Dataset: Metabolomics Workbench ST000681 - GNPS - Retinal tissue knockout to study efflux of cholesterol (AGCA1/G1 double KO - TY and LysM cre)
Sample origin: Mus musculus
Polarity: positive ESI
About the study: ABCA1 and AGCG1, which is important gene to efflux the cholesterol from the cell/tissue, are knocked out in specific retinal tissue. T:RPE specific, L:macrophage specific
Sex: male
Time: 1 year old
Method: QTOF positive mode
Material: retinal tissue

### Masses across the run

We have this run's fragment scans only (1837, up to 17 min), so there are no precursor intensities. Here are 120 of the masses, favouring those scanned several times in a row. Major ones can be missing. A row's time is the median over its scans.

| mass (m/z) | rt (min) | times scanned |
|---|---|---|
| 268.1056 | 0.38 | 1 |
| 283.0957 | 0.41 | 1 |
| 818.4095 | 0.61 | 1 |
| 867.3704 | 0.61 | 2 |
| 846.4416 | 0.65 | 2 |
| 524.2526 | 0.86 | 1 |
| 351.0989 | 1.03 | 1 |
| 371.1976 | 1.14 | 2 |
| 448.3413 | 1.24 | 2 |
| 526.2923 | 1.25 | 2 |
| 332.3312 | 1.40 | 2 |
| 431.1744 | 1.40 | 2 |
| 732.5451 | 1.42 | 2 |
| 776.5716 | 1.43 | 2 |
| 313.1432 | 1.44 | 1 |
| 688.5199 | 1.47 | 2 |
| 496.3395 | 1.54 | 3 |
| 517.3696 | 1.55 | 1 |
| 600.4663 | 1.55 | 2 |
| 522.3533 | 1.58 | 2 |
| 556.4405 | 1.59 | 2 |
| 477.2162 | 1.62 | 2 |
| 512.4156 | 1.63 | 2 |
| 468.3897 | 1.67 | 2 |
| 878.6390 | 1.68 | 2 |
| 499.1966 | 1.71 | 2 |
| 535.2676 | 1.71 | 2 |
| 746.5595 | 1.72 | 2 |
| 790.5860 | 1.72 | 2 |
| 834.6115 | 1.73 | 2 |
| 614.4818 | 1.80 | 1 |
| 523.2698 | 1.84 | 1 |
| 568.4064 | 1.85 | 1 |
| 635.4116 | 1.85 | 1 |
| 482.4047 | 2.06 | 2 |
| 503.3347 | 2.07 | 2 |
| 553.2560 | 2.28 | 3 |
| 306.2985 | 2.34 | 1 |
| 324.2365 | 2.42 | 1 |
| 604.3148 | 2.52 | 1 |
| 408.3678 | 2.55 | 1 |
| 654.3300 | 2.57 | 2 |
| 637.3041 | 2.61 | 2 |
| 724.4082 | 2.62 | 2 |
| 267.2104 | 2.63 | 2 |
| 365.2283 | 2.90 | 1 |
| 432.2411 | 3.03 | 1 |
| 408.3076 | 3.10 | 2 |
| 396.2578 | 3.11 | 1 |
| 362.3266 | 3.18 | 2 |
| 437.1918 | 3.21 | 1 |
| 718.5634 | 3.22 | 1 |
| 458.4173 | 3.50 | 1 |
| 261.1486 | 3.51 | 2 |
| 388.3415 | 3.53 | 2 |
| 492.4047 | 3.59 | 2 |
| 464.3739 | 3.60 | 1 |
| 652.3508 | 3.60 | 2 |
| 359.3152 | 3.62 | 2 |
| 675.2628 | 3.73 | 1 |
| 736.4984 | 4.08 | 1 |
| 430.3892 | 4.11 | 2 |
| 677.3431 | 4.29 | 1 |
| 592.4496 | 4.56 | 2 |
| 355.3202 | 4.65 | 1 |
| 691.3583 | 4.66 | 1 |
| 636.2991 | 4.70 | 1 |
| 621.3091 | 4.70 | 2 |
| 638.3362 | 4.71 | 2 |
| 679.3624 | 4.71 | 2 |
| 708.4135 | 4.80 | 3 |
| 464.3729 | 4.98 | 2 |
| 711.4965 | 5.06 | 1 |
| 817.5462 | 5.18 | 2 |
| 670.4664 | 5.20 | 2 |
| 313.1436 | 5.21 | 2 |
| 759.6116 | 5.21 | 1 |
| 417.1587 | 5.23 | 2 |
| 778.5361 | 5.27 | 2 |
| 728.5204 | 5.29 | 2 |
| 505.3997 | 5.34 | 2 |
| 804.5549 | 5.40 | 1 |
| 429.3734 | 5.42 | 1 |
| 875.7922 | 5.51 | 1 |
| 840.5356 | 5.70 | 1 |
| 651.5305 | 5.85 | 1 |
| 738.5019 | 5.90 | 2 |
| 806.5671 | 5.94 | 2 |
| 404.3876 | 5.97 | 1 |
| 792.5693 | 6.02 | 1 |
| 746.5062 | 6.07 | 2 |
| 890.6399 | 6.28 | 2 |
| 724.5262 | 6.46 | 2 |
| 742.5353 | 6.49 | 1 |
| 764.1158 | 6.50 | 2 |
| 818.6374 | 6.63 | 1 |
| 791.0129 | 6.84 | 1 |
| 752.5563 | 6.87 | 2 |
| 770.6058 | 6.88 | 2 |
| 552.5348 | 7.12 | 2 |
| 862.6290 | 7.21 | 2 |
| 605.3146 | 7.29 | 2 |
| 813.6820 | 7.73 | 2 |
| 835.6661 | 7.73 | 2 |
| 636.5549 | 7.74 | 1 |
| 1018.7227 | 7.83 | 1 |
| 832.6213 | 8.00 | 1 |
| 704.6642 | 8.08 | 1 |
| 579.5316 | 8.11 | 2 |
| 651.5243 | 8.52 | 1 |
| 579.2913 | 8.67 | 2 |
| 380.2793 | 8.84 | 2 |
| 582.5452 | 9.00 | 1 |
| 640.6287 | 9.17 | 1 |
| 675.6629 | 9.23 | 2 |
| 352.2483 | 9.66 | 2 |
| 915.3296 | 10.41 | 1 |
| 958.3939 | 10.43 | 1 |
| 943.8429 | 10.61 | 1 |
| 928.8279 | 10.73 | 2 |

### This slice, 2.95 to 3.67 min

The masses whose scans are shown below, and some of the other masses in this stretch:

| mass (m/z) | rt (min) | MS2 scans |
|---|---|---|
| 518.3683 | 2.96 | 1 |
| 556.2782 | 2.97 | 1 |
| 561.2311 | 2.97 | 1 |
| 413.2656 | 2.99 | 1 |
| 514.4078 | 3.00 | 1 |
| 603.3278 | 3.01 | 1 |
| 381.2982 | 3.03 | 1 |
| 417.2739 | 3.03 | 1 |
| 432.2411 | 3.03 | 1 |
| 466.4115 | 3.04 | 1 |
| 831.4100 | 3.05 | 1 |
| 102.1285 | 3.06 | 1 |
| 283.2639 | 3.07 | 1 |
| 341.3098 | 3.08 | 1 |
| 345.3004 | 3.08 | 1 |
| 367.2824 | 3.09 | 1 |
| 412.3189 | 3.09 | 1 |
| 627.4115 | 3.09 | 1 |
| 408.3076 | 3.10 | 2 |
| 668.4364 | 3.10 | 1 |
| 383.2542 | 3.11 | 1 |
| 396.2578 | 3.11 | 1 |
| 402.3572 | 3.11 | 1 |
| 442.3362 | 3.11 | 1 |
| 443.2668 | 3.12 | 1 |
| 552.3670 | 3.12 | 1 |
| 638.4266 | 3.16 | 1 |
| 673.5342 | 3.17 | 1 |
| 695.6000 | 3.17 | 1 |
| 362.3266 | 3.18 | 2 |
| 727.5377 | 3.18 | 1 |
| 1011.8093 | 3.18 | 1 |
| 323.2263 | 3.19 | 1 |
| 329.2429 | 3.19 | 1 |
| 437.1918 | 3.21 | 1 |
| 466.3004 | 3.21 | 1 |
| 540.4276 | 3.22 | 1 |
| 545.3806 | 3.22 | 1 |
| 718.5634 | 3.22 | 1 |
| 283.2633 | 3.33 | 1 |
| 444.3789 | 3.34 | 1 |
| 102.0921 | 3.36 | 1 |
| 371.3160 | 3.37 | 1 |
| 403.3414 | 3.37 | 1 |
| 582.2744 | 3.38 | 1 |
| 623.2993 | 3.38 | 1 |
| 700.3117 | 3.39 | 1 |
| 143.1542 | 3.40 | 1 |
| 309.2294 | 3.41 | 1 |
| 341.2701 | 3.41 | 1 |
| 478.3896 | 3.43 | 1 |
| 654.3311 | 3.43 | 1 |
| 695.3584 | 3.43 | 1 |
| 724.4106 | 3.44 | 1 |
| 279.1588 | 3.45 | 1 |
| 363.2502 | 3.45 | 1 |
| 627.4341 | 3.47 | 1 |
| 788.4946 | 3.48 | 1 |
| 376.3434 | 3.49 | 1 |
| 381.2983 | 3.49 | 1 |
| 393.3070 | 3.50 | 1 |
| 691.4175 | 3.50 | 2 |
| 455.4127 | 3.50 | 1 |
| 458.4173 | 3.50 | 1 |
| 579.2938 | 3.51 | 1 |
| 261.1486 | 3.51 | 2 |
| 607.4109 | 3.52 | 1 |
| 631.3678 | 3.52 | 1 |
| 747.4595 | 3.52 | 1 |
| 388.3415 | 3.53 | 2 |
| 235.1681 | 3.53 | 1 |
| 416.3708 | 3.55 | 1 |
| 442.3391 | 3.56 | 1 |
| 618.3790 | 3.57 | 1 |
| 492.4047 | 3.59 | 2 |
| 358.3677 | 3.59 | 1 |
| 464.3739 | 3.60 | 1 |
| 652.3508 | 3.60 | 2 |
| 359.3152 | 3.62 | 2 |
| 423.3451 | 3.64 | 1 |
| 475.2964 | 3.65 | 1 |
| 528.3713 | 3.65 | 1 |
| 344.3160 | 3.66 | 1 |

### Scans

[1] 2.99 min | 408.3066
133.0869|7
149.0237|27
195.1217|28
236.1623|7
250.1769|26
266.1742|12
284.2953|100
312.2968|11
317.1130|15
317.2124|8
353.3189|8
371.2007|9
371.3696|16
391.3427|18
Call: Tentative composition C24H42NO4+. This scan alone may not settle the call.
Annotated peaks:
- m/z 149.0237 C8H5O3+
- m/z 266.1742 C15H24NO3+
- m/z 284.2953 C18H38NO+
Structure candidates for C24H38O4 [M+NH4]+, most likely first:
- Dioctyl Phthalate, CCCCCCCCOC(=O)c1ccccc1C(=O)OCCCCCCCC (0.09)
- Diisooctyl phthalate, CC(C)CCCCCOC(=O)c1ccccc1C(=O)OCCCCCC(C)C (0.06)
- not listed (0.85)

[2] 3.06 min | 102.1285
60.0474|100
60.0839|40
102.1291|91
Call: Tentative composition C6H16N+. Some main peaks are unassigned, so the spectrum may be mixed.

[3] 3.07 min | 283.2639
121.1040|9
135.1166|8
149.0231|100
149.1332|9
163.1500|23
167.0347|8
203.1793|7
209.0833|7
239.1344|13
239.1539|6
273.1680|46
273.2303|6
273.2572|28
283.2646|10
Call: Tentative composition C18H35O2+. This scan alone may not settle the call. Some main peaks are unassigned, so the spectrum may be mixed.

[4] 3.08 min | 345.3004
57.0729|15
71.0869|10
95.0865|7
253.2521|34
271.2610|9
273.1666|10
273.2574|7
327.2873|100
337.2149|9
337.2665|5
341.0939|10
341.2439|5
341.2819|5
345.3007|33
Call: Tentative composition C20H41O4+. This scan alone may not settle the call.

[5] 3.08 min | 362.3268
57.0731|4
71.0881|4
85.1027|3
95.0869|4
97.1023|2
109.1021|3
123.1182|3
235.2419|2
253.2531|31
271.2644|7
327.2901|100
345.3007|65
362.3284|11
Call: Likely the lipid MG 17:0 (C20H40O4, [M+NH4]+).
Annotated peaks:
- m/z 253.2531 C17H33O+
- m/z 271.2644 C17H35O2+ loss of C3H9NO2
- m/z 327.2901 C20H39O3+ loss of H2O + NH3
- m/z 345.3007 C20H41O4+ loss of NH3
- m/z 362.3284 C20H44NO4+ (precursor)

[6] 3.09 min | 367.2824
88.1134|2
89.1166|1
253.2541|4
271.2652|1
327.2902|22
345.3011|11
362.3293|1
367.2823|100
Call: Tentative composition C20H40NaO4+.
Annotated peaks:
- m/z 253.2541 C17H33O+
- m/z 271.2652 C17H35O2+ loss of C3H5NaO2
- m/z 327.2902 C20H39O3+ loss of HNaO
- m/z 367.2823 C20H40NaO4+ (precursor)

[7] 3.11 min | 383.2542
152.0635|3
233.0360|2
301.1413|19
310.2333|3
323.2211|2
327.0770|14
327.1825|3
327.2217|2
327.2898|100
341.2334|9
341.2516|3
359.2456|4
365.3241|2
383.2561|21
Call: Comes out with scan 5, and together they fit one molecule, C20H40O4, as [M+NH4]+ there and [M+K]+ here. So this ion is probably C20H40KO4+.
Annotated peaks:
- m/z 327.2898 C20H39O3+ loss of HKO
- m/z 383.2561 C20H40KO4+ (precursor)

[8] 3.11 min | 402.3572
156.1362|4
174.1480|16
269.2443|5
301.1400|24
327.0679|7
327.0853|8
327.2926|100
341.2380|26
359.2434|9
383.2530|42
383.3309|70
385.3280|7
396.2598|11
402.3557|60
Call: Tentative composition C23H48NO4+.

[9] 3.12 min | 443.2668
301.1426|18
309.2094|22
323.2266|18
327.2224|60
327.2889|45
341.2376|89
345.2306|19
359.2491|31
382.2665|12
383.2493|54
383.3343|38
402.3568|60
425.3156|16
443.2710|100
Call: Losses from the precursor: C2H4O2 to 383.2493. Formula: undetermined. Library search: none.

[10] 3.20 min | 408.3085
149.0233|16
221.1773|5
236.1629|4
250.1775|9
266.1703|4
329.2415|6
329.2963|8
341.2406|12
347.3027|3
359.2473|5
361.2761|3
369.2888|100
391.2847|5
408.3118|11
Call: Ion formula C24H42NO4+; adduct and structure open. Class: Benzene and substituted derivatives. This scan alone may not settle the call.
Annotated peaks:
- m/z 149.0233 C8H5O3+
- m/z 391.2847 C24H39O4+ loss of NH3
- m/z 408.3118 C24H42NO4+ (precursor)

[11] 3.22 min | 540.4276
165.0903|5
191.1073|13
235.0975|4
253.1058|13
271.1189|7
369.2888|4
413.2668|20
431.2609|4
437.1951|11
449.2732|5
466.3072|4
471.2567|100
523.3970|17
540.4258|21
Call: Tentative composition C31H58NO6+. This ion alone may not settle the call. Some main peaks are unassigned, so the spectrum may be mixed.

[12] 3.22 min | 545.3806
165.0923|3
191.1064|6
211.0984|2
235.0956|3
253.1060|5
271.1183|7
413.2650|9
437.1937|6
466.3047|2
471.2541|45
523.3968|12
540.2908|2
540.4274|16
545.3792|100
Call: Tentative composition C31H54NaO6+.

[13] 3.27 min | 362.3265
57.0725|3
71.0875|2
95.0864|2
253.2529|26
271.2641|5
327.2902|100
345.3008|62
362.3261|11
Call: Likely the lipid MG 17:0 (C20H40O4, [M+NH4]+).
Annotated peaks:
- m/z 253.2529 C17H33O+
- m/z 271.2641 C17H35O2+ loss of C3H9NO2
- m/z 327.2902 C20H39O3+ loss of H2O + NH3
- m/z 345.3008 C20H41O4+ loss of NH3
- m/z 362.3261 C20H44NO4+ (precursor)

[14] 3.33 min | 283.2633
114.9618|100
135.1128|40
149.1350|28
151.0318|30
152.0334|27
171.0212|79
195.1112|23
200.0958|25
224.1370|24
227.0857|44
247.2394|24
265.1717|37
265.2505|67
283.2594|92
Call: Formula: undetermined. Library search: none.

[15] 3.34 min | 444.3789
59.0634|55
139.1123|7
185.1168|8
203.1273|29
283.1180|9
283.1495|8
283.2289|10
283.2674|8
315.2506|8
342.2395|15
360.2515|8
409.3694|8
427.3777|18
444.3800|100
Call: Formula: undetermined. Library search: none.

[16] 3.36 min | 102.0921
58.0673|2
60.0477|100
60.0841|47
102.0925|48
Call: Tentative composition C5H12NO+. Some main peaks are unassigned, so the spectrum may be mixed.

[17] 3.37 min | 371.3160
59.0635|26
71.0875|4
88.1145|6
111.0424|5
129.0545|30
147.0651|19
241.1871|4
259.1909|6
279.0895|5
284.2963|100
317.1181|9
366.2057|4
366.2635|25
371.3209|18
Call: Likely formula C22H42O4 ([M+H]+, ion C22H43O4+). Some main peaks are unassigned, so the spectrum may be mixed.

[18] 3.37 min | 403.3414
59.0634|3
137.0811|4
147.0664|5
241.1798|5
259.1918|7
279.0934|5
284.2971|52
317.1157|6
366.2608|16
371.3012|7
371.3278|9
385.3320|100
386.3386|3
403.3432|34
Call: Likely formula C23H46O5 ([M+H]+, ion C23H47O5+). Class: Fatty Acyls. This scan alone may not settle the call.
Annotated peaks:
- m/z 147.0664 C6H11O4+
- m/z 259.1918 C14H27O4+
- m/z 385.3320 C23H45O4+ loss of H2O
- m/z 403.3432 C23H47O5+ (precursor)
Structure candidates for C23H46O5 [M+H]+, most likely first:
- [3-hydroxy-2,2-bis(hydroxymethyl)propyl] octadecanoate, CCCCCCCCCCCCCCCCCC(=O)OCC(CO)(CO)CO (0.13)
- CC(CCC(C(=O)OCC(CO)(CO)CO)C(C)CC(C)(C)C)CC(C)(C)C (0.03)
- not listed (0.84)

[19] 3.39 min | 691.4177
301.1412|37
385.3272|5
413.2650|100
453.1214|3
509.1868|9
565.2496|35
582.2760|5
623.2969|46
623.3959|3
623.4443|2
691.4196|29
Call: Likely formula C40H60O8 ([M+Na]+, ion C40H60NaO8+). This scan alone may not settle the call.
Annotated peaks:
- m/z 301.1412 C16H22NaO4+
- m/z 413.2650 C24H38NaO4+
- m/z 691.4196 C40H60NaO8+ (precursor)
Structure candidates for C40H60O8 [M+Na]+, most likely first:
- CCC(C)C(=O)c1c(O)c(CC=C(C)C)c(O)c(C(CCCCC(C)C)c2c(O)c(CC=C(C)C)c(O)c(C(O)C(C)CC)c2O)c1O (in silico) (0.14)
- not listed (0.86)

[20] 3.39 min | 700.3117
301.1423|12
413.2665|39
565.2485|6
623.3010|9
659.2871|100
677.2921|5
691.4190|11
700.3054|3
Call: Ranked ion formulas (unconfirmed): C40H46NO10+ 0.10. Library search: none.

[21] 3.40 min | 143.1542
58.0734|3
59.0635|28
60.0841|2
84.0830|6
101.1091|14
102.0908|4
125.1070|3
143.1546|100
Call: Tentative composition C8H19N2+. This spectrum alone may not be enough to confirm it.

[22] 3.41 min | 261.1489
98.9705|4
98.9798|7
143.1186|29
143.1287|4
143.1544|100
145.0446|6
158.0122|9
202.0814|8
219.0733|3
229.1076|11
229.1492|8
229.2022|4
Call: Tentative composition C16H21O3+. This scan alone may not settle the call. Some main peaks are unassigned, so the spectrum may be mixed.

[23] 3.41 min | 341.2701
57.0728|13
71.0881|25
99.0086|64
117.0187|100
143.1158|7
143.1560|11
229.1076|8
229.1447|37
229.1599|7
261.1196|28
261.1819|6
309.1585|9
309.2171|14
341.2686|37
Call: By mass alone: 99.0086 C4H3O3+. Ranked ion formulas (unconfirmed): C20H37O4+ 0.18. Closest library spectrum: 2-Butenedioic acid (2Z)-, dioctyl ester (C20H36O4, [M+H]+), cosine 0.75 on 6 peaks; too weak to name it.

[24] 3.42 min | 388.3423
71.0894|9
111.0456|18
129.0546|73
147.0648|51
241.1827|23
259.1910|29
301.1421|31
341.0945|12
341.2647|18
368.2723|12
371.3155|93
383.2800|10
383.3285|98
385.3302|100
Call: Tentative composition C22H46NO4+. Some main peaks are unassigned, so the spectrum may be mixed.

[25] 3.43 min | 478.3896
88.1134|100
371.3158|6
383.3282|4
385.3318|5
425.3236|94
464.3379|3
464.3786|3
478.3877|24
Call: Tentative composition C29H52NO4+. This scan alone may not settle the call.
Annotated peaks:
- m/z 88.1134 C5H14N+
- m/z 371.3158 C22H43O4+
- m/z 385.3318 C23H45O4+ loss of C6H7N
- m/z 478.3877 C29H52NO4+ (precursor)

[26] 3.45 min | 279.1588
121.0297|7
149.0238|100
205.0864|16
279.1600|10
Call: Tentatively Dibutyl phthalate, CCCCOC(=O)c1ccccc1C(=O)OCCCC or a related isomer (C16H22O4, [M+H]+). Class: Benzene and substituted derivatives.
Annotated peaks:
- m/z 121.0297 C7H5O2+
- m/z 149.0238 C8H5O3+
- m/z 205.0864 C12H13O3+ loss of C4H10O
- m/z 279.1600 C16H23O4+ (precursor)
Structure candidates for C16H22O4 [M+H]+, most likely first:
- Dibutyl phthalate, CCCCOC(=O)c1ccccc1C(=O)OCCCC (0.36)
- Butyl isobutyl phthalate, CCCCOC(=O)c1ccccc1C(=O)OCC(C)C (0.09)
- Octyl hydrogen phthalate, CCCCCCCCOC(=O)c1ccccc1C(=O)O (0.09)
- Diisobutyl phthalate, CC(C)COC(=O)c1ccccc1C(=O)OCC(C)C (0.05)
- not listed (0.41)

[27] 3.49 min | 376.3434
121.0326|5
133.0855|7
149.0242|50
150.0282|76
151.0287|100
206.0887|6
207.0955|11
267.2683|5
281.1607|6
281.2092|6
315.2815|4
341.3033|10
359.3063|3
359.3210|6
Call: Tentative composition C21H46NO4+. This scan alone may not settle the call. Some main peaks are unassigned, so the spectrum may be mixed.

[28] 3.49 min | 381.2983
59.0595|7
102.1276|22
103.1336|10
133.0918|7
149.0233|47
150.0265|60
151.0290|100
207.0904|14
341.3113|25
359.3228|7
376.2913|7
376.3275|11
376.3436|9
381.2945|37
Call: By mass alone: 102.1276 C6H16N+, 59.0595 C2H7N2+. Formula: undetermined. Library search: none.

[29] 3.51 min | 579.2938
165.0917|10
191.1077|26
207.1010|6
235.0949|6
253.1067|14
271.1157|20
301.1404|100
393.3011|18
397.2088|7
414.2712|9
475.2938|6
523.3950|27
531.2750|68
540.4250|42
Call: Ion formula C32H44NaO8+; adduct and structure open. This scan alone may not settle the call.
Annotated peaks:
- m/z 165.0917 C10H13O2+
- m/z 191.1077 C12H15O2+
- m/z 235.0949 C11H16NaO4+
- m/z 271.1157 C11H20NaO6+
- m/z 301.1404 C16H22NaO4+
- m/z 531.2750 C31H40NaO6+ loss of CH4O2

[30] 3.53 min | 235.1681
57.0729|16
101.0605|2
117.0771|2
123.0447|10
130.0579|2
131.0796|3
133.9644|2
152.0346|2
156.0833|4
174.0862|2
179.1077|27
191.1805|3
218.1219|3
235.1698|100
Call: Likely formula C15H22O2 ([M+H]+, ion C15H23O2+).
Annotated peaks:
- m/z 101.0605 C5H9O2+
- m/z 123.0447 C7H7O2+
- m/z 179.1077 C11H15O2+ loss of C4H8
- m/z 191.1805 C14H23+ loss of CO2
- m/z 235.1698 C15H23O2+ (precursor)
Structure candidates for C15H22O2 [M+H]+, most likely first:
- 3,5-Ditert-butyl-4-hydroxybenzaldehyde, CC(C)(C)c1cc(C=O)cc(C(C)(C)C)c1O (0.17)
- 3,5-Di-tert-butylsalicylaldehyde, CC(C)(C)c1cc(C=O)c(O)c(C(C)(C)C)c1 (0.17)
- 3,5-Di-tert-butylbenzoic acid, CC(C)(C)c1cc(C(=O)O)cc(C(C)(C)C)c1 (0.03)
- not listed (0.63)

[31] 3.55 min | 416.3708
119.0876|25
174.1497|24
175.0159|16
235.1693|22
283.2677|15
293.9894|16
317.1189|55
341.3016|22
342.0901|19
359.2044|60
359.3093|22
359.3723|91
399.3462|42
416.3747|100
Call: Losses from the precursor: NH3 to 399.3462. Formula: undetermined. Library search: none.

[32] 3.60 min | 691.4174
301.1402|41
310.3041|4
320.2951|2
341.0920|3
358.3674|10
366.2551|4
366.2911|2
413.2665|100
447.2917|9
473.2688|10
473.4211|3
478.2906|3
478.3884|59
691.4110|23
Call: Likely formula C40H60O8 ([M+Na]+, ion C40H60NaO8+). This scan alone may not settle the call.
Annotated peaks:
- m/z 301.1402 C16H22NaO4+
- m/z 473.2688 C29H38NaO4+
Structure candidates for C40H60O8 [M+Na]+, most likely first:
- CCC(C)C(=O)c1c(O)c(CC=C(C)C)c(O)c(C(CCCCC(C)C)c2c(O)c(CC=C(C)C)c(O)c(C(O)C(C)CC)c2O)c1O (in silico) (0.10)
- not listed (0.90)

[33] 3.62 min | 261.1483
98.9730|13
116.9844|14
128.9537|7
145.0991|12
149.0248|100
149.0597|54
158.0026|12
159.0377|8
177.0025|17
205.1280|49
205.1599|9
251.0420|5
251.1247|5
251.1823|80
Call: Tentative composition C16H21O3+.

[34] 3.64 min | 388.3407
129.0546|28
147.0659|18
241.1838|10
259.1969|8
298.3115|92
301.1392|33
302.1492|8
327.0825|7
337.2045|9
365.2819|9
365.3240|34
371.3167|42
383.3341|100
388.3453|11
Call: Tentative composition C22H46NO4+. Class: Fatty Acyls.
Annotated peaks:
- m/z 129.0546 C6H9O3+
- m/z 147.0659 C6H11O4+
- m/z 298.3115 C19H40NO+ loss of C3H6O3
- m/z 371.3167 C22H43O4+ loss of NH3
- m/z 388.3453 C22H46NO4+ (precursor)

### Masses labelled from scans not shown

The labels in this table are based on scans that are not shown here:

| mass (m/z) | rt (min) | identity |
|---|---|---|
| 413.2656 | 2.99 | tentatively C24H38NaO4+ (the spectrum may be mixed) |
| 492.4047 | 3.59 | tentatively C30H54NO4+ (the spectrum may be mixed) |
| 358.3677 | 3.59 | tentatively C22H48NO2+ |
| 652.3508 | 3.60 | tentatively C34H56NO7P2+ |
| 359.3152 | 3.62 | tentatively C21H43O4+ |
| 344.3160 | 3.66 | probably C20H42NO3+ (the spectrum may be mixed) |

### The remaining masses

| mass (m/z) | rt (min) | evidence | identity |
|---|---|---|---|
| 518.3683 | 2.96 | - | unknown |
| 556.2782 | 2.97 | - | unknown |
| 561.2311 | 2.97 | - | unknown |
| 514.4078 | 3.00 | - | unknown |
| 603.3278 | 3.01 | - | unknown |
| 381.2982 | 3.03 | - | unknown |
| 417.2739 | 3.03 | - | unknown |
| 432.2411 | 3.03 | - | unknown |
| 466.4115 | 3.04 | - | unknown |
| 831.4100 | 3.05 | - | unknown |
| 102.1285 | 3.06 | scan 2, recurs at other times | tentatively C6H16N+ (the spectrum may be mixed) (perhaps background, or a peak's tail) |
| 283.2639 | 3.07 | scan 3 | tentatively C18H35O2+ (the spectrum may be mixed) |
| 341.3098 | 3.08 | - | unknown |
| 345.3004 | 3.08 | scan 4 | tentatively C20H41O4+ |
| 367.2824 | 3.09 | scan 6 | tentatively C20H40NaO4+ |
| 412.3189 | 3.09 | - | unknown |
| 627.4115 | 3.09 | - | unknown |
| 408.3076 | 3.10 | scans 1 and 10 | tentatively C24H42NO4+ |
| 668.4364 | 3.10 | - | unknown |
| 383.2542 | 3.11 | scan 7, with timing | probably [M+K]+ of the molecule that gives 362.3266 (likely MG 17:0) |
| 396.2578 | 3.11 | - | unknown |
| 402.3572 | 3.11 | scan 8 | tentatively C23H48NO4+ |
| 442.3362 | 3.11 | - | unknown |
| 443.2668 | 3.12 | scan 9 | unknown |
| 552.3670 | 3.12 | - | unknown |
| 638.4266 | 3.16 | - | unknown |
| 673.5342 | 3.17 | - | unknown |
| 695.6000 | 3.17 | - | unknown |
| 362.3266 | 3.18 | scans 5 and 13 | likely MG 17:0, C20H40O4 [M+NH4]+ |
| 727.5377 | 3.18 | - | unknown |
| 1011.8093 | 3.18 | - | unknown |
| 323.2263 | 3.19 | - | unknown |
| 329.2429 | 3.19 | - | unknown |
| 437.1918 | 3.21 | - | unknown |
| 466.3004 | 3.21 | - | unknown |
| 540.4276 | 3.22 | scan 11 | tentatively C31H58NO6+ (the spectrum may be mixed) |
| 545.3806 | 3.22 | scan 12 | tentatively C31H54NaO6+ |
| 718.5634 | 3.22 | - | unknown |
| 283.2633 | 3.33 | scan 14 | unknown |
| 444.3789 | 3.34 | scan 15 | unknown |
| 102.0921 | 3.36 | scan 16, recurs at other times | tentatively C5H12NO+ (the spectrum may be mixed) (perhaps background, or a peak's tail) |
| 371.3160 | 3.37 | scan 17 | probably C22H42O4 [M+H]+ (the spectrum may be mixed) |
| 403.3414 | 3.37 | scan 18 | probably C23H46O5 [M+H]+ |
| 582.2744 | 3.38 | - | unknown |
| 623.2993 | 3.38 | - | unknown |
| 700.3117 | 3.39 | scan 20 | unknown |
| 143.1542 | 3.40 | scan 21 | tentatively C8H19N2+ |
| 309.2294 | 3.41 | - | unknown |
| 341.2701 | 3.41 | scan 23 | unknown |
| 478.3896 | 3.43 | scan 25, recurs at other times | tentatively C29H52NO4+ (perhaps background, or a peak's tail) |
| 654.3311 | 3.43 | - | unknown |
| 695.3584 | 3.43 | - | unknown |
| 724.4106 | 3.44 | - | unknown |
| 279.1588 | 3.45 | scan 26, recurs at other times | tentatively Dibutyl phthalate or an isomer, C16H22O4 [M+H]+, usually a lab contaminant (perhaps background, or a peak's tail) |
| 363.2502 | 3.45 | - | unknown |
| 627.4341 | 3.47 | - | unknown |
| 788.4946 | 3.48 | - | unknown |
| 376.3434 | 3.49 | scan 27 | tentatively C21H46NO4+ (the spectrum may be mixed) |
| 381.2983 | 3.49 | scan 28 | unknown |
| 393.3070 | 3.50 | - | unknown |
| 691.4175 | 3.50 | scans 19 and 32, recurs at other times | probably C40H60O8 [M+Na]+ (perhaps background, or a peak's tail) |
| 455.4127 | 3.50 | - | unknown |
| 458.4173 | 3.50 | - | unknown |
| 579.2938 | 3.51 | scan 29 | probably C32H44NaO8+ |
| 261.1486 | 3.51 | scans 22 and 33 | tentatively C16H21O3+ (the spectrum may be mixed) |
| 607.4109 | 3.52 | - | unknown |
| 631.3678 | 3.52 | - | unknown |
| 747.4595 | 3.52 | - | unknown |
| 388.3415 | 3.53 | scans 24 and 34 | tentatively C22H46NO4+ (the spectrum may be mixed) |
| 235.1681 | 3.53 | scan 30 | probably C15H22O2 [M+H]+ |
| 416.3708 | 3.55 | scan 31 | unknown |
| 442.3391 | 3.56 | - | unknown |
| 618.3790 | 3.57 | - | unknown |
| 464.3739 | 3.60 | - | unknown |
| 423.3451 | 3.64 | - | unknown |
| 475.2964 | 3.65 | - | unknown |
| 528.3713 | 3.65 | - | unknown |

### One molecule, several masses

- At 3.18 min, 2 masses probably come from one molecule, likely MG 17:0 (C20H40O4): 362.3266 [M+NH4]+ and 383.2542 [M+K]+.